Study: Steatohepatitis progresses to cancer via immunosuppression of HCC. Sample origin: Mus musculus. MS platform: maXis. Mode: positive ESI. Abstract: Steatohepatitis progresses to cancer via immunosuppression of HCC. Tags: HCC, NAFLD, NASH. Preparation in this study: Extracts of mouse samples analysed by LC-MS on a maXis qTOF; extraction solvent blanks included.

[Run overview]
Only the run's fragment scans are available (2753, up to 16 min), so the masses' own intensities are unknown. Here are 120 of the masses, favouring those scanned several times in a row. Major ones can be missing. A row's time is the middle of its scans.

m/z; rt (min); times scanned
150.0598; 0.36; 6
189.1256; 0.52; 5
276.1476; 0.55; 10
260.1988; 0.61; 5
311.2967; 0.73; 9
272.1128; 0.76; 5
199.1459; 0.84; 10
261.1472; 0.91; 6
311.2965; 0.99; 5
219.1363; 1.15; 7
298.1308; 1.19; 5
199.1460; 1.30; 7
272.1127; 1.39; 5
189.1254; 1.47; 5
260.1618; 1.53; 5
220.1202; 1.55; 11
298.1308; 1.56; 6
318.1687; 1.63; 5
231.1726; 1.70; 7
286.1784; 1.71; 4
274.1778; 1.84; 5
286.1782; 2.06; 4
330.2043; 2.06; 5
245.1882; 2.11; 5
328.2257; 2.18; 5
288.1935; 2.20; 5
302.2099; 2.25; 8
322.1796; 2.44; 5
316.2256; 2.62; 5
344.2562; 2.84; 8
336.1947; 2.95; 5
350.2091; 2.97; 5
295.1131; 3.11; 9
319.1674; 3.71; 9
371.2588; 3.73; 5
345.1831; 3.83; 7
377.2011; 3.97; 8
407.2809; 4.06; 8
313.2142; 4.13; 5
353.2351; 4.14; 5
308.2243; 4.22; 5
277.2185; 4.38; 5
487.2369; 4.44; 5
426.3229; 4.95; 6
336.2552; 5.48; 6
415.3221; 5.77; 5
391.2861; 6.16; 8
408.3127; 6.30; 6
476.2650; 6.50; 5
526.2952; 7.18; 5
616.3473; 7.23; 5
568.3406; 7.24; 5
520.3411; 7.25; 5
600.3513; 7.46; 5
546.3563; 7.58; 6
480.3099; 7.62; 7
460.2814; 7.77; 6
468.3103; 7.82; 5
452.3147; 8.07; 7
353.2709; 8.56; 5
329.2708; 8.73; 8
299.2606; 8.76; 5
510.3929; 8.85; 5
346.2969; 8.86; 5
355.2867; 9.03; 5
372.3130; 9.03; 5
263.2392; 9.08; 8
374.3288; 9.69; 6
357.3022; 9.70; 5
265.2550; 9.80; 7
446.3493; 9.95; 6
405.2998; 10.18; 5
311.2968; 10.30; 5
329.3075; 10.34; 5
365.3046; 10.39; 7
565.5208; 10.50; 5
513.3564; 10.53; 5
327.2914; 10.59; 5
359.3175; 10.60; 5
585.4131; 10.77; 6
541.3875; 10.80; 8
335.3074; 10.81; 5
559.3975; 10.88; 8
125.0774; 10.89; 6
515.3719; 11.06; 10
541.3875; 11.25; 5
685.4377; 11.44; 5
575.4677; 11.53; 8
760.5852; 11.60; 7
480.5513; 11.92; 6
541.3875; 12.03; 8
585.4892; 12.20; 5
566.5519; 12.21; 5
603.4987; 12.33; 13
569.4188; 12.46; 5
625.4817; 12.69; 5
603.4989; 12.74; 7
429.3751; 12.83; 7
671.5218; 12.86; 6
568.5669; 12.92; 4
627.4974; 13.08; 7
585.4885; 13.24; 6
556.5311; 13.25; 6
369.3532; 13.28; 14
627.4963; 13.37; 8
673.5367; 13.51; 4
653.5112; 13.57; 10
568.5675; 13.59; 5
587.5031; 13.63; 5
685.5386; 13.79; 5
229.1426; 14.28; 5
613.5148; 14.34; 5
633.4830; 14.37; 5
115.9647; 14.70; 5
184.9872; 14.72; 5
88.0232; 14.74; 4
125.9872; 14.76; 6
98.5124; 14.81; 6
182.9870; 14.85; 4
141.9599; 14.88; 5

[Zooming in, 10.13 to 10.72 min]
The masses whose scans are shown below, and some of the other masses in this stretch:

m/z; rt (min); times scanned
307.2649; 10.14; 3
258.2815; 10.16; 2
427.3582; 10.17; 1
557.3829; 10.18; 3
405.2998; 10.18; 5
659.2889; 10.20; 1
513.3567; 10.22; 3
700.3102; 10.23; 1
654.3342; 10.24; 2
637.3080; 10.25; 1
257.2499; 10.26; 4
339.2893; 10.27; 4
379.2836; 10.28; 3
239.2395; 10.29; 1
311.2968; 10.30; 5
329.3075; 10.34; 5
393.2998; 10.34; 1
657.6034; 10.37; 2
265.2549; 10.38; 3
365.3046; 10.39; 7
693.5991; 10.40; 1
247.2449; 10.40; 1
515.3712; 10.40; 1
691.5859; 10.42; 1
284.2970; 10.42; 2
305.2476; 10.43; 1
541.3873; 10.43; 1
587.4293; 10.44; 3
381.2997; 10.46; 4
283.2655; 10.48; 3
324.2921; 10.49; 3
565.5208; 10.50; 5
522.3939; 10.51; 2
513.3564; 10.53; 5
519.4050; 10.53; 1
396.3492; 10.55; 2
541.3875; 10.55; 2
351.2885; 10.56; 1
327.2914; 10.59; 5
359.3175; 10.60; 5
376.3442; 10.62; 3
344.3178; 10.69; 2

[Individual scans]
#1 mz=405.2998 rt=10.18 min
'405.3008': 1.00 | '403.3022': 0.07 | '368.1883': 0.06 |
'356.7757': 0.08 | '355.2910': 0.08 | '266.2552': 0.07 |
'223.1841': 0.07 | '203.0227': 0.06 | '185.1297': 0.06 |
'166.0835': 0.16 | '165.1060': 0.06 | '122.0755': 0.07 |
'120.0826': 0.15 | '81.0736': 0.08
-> Formula: undetermined. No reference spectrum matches.

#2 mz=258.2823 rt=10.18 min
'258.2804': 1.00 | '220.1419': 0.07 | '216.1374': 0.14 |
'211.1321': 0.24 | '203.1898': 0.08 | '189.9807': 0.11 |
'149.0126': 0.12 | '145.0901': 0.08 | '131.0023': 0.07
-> Ion formula probably C16H36NO+. This scan alone may not settle the call.

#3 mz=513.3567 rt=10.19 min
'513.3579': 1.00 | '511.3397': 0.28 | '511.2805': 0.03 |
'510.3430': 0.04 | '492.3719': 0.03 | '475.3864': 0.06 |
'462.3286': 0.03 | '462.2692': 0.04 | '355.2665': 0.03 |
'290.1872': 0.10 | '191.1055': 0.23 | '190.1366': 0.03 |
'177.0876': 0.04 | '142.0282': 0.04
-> Ion formula probably C30H50NaO5+. This scan alone may not settle the call.

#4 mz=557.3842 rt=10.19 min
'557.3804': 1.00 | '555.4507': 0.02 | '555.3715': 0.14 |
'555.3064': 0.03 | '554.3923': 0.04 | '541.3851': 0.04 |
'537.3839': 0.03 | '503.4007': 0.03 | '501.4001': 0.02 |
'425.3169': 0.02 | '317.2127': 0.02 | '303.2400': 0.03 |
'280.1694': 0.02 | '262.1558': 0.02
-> Ion formula probably C32H54NaO6+. This scan alone may not settle the call.

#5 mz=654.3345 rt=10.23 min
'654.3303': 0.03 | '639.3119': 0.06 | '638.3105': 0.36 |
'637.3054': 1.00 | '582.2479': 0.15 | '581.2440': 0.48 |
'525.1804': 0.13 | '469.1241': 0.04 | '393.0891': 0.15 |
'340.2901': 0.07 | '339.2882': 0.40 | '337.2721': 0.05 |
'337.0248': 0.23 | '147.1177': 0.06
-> Ion formula probably C33H54NO8P2+. Estimated probability 0.66.
Peaks: 654.3303: C33H54NO8P2+ precursor; 637.3054: C33H51O8P2+ (NH3 lost); 581.2440: C29H43O8P2+ (C4H11N lost); 525.1804: C25H35O8P2+; 393.0891: C15H23O8P2+; 339.2882: C21H39O3+; 147.1177: C11H15+

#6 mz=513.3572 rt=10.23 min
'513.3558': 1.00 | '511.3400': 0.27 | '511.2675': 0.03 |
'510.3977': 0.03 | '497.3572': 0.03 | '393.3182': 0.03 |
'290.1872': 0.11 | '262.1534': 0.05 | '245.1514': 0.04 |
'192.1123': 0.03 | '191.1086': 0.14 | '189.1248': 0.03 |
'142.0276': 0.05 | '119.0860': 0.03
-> Ion formula probably C30H50NaO5+. This scan alone may not settle the call. Estimated probability 0.82.
Peaks: 513.3558: C30H50NaO5+ precursor; 245.1514: C14H22NaO2+; 191.1086: C12H15O2+; 189.1248: C11H18NaO+; 119.0860: C9H11+

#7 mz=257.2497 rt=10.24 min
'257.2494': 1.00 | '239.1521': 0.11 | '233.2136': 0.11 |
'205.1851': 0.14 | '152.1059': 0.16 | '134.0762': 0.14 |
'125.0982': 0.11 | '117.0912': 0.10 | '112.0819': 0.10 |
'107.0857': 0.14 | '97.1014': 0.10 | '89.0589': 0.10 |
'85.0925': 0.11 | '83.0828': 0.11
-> The ion is C16H33O2+. This scan alone may not settle the call.

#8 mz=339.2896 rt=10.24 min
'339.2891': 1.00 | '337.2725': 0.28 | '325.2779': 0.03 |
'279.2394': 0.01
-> Ion formula probably C21H39O3+. This scan alone may not settle the call.

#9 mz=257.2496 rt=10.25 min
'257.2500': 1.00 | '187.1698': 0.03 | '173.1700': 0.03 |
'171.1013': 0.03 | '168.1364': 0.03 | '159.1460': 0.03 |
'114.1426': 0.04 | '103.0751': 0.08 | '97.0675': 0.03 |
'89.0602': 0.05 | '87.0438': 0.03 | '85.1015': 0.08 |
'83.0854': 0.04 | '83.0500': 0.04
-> Ion formula probably C16H33O2+. Estimated probability 0.86. Class: Fatty Acyls.
Peaks: 257.2500: C16H33O2+ precursor; 187.1698: C11H23O2+ (C5H10 lost); 103.0751: C5H11O2+; 87.0438: C4H7O2+; 85.1015: C6H13+; 83.0854: C6H11+; 83.0500: C5H7O+
Structure candidates for C16H32O2 [M+H]+, most likely first: Methyl pentadecanoate, CCCCCCCCCCCCCCC(=O)OC, p=0.25; Palmitic acid, CCCCCCCCCCCCCCCC(=O)O, p=0.04; Ethyl myristate, CCCCCCCCCCCCCC(=O)OCC, p=0.04; other, p=0.67

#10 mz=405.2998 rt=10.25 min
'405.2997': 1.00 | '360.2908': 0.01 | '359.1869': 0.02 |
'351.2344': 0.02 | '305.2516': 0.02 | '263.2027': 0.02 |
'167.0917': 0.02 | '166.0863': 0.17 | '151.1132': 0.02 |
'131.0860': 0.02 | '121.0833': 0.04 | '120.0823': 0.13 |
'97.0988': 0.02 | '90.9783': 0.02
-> Small ions: 120.0823 C8H10N+. Formula: undetermined. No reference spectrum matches.

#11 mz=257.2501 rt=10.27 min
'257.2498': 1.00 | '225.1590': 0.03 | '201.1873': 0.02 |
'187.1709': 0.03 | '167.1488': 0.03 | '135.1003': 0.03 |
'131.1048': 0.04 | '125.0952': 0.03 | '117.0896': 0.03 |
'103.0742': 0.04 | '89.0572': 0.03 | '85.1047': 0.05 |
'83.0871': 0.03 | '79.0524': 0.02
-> Ion formula probably C16H33O2+.

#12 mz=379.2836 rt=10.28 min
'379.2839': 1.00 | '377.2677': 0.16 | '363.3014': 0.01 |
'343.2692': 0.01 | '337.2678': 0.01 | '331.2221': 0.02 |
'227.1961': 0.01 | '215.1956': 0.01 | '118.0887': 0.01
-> Ion formula probably C21H40NaO4+. This ion alone may not settle the call.

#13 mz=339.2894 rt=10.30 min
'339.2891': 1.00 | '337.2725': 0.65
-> Ion formula probably C21H39O3+. This scan alone may not settle the call.

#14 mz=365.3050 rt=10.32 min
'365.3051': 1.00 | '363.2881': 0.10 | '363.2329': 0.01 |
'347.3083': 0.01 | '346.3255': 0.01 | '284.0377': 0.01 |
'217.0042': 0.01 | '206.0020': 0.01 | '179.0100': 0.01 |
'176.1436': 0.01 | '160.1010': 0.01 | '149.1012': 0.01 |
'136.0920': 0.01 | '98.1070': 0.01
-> Ion formula probably C21H42NaO3+. This scan alone may not settle the call.

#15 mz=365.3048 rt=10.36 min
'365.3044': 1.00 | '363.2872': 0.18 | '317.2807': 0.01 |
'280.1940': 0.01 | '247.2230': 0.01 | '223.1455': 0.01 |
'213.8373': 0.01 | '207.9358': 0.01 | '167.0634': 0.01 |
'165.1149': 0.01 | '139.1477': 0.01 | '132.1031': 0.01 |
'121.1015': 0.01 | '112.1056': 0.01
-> The ion is C21H42NaO3+. This ion alone may not settle the call.

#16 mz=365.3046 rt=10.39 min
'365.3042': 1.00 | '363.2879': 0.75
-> The ion is C21H42NaO3+. This ion alone may not settle the call.

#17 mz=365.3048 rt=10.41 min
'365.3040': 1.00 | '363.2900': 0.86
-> Ion formula probably C21H42NaO3+.

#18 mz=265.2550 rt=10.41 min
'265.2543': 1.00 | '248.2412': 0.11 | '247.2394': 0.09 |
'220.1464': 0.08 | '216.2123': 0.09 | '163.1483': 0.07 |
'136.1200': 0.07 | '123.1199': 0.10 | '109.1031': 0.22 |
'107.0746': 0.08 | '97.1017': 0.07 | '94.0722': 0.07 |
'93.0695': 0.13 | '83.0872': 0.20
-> Ion formula probably C18H33O+.

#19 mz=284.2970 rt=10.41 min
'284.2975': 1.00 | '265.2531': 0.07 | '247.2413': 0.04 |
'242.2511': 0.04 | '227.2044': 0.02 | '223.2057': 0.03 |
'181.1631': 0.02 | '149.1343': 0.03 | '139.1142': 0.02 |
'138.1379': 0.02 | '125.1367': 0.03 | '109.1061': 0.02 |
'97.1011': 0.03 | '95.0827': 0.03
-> Ion formula probably C18H38NO+.

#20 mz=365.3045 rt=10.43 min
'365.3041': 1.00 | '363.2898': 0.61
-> Ion formula probably C23H41O3+.

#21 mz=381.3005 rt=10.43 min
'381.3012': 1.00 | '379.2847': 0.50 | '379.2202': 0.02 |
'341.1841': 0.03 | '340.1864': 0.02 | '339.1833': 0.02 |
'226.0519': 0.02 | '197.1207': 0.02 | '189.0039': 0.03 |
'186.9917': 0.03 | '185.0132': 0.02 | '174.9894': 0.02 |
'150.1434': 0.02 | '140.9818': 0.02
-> Ion formula probably C21H42NaO4+. This scan alone may not settle the call.

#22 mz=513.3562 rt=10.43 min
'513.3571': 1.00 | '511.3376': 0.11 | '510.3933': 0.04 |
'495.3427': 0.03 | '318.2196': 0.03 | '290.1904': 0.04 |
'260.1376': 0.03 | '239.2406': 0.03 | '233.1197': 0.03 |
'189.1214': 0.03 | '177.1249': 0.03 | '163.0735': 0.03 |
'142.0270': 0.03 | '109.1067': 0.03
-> Ion formula probably C30H50NaO5+. This scan alone may not settle the call. Estimated probability 0.80.
Peaks: 513.3571: C30H50NaO5+ precursor; 495.3427: C30H48NaO4+ (H2O lost); 239.2406: C16H31O+; 233.1197: C14H17O3+; 177.1249: C10H18NaO+; 163.0735: C8H12NaO2+
Structure candidates for C30H50O5 [M+Na]+, most likely first: Cycloastragenol, CC(C)(O)C1CCC(C)(C2C(O)CC3(C)C4CC(O)C5C(C)(C)C(O)CCC56CC46CCC23C)O1, p=0.19; Armatinol b, C=C(CCC(C)C1CCC2C3CC(O)C4(O)CC(O)CCC4(COC(C)=O)C3CCC12C)C(C)C, p=0.07; other, p=0.74

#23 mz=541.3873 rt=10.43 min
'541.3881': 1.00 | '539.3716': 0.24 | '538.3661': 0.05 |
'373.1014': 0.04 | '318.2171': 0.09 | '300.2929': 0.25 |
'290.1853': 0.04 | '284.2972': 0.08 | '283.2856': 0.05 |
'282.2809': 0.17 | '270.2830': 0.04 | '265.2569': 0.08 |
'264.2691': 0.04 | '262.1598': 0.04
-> Formula candidates: C29H53N2O7+ 0.51. The first would be C29H52N2O7 as [M+H]+. Under C29H53N2O7+: peaks explained: 300.2929 C18H38NO2+, 284.2972 C18H38NO+, 282.2809 C18H36NO+, 270.2830 C17H36NO+, 265.2569 C18H33O+, 264.2691 C18H34N+, 262.1598 C19H20N+. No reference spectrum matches.

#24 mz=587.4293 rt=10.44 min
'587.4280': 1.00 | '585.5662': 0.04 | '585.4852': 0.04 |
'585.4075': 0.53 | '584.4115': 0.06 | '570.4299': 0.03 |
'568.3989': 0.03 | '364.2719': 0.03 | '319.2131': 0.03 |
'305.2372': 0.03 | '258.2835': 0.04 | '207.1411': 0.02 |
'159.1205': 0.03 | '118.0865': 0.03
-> Ion formula probably C34H60NaO6+. This scan alone may not settle the call.

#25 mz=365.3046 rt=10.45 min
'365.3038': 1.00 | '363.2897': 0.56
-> The ion is C21H42NaO3+. This ion alone may not settle the call.

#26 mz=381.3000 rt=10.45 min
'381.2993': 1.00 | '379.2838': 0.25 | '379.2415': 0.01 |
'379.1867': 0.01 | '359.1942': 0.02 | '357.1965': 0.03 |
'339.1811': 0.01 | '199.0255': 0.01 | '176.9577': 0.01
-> The ion is C21H42NaO4+. This ion alone may not settle the call.

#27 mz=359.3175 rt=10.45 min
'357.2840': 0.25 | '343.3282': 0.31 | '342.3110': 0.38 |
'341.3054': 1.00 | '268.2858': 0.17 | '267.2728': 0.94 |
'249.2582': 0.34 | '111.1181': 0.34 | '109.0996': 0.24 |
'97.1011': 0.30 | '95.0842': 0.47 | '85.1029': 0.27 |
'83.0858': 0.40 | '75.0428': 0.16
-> The ion is C21H43O4+. This scan alone may not settle the call.

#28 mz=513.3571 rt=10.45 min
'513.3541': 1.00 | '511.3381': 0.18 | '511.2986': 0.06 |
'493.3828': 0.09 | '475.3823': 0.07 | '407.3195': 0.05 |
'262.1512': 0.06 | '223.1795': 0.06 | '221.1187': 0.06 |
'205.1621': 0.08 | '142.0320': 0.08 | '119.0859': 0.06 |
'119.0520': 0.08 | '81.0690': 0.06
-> Ion formula probably C30H50NaO5+. This scan alone may not settle the call.

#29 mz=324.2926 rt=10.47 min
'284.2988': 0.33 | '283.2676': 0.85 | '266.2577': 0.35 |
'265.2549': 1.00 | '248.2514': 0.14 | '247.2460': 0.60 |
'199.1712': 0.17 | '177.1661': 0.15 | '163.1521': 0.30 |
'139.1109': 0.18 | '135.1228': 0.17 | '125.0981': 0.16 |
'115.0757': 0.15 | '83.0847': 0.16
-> Ion formula probably C20H38NO2+. Estimated probability 0.64.
Peaks: 283.2676: C18H35O2+ (C2H3N lost); 265.2549: C18H33O+ (C2H5NO lost); 247.2460: C18H31+ (C2H7NO2 lost); 199.1712: C12H23O2+; 177.1661: C13H21+; 139.1109: C9H15O+; 125.0981: C8H13O+; 115.0757: C6H11O2+; 83.0847: C6H11+

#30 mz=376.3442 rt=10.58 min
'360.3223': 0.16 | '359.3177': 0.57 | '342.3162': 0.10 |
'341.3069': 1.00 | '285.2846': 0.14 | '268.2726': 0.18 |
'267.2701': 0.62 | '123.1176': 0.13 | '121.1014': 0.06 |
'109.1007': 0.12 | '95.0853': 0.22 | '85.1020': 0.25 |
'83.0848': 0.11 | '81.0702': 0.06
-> Likely the lipid MG 18:0 (C21H42O4, [M+NH4]+). Estimated probability 0.73.
Peaks: 359.3177: C21H43O4+ (NH3 lost); 341.3069: C21H41O3+ (H2O + NH3 lost); 267.2701: C18H35O+; 123.1176: C9H15+; 121.1014: C9H13+; 109.1007: C8H13+; 95.0853: C7H11+; 85.1020: C6H13+; 83.0848: C6H11+; 81.0702: C6H9+

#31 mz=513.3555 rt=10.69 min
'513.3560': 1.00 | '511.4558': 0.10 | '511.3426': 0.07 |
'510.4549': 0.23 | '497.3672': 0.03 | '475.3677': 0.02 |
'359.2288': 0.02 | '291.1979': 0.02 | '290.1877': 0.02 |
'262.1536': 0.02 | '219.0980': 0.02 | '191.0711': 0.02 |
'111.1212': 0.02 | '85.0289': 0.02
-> Ion formula probably C30H50NaO5+. This scan alone may not settle the call.

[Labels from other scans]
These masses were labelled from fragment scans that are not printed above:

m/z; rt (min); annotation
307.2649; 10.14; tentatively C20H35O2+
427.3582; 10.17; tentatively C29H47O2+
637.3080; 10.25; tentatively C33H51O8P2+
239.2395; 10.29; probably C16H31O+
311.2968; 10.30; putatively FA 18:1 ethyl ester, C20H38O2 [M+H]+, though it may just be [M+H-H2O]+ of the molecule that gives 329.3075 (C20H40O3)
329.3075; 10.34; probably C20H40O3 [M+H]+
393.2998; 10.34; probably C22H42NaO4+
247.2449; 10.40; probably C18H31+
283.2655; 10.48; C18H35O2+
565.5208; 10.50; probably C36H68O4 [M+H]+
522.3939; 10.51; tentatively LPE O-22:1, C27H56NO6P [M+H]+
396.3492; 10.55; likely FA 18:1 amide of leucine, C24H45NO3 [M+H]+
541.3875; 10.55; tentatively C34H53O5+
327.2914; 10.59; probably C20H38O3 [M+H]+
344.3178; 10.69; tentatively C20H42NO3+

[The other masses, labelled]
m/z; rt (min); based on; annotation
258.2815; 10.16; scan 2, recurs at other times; tentatively C16H36NO+ (perhaps background, or a peak's tail)
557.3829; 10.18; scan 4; tentatively C32H54NaO6+
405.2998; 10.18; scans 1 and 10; unknown
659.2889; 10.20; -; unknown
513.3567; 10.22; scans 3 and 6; tentatively C30H50NaO5+
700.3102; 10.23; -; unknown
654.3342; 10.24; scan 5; tentatively C33H54NO8P2+
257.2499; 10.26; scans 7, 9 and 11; probably C16H33O2+
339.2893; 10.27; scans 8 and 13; tentatively C21H39O3+
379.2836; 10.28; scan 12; tentatively C21H40NaO4+
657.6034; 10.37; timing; probably [2M+H]+ of the molecule that gives 329.3075 (C20H40O3)
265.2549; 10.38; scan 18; tentatively C18H33O+
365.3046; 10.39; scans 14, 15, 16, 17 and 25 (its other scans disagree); tentatively C21H42NaO3+
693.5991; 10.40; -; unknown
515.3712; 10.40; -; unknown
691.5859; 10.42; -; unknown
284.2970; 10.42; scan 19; tentatively C18H38NO+
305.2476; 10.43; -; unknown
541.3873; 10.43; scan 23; unknown
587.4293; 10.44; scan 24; tentatively C34H60NaO6+
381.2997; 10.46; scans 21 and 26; tentatively C21H42NaO4+
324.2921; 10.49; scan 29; tentatively C20H38NO2+
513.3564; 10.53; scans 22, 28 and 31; tentatively C30H50NaO5+
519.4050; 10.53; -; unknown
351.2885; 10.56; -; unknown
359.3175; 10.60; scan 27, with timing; probably [M+H]+ of the molecule that gives 376.3442 (likely MG 18:0)
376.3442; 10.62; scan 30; likely MG 18:0, C21H42O4 [M+NH4]+

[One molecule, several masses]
- At 10.34 min, 2 masses probably come from one molecule, C20H40O3: 329.3075 [M+H]+ and 657.6034 [2M+H]+.
- At 10.62 min, 2 masses probably come from one molecule, likely MG 18:0 (C21H42O4): 376.3442 [M+NH4]+ and 359.3175 [M+H]+.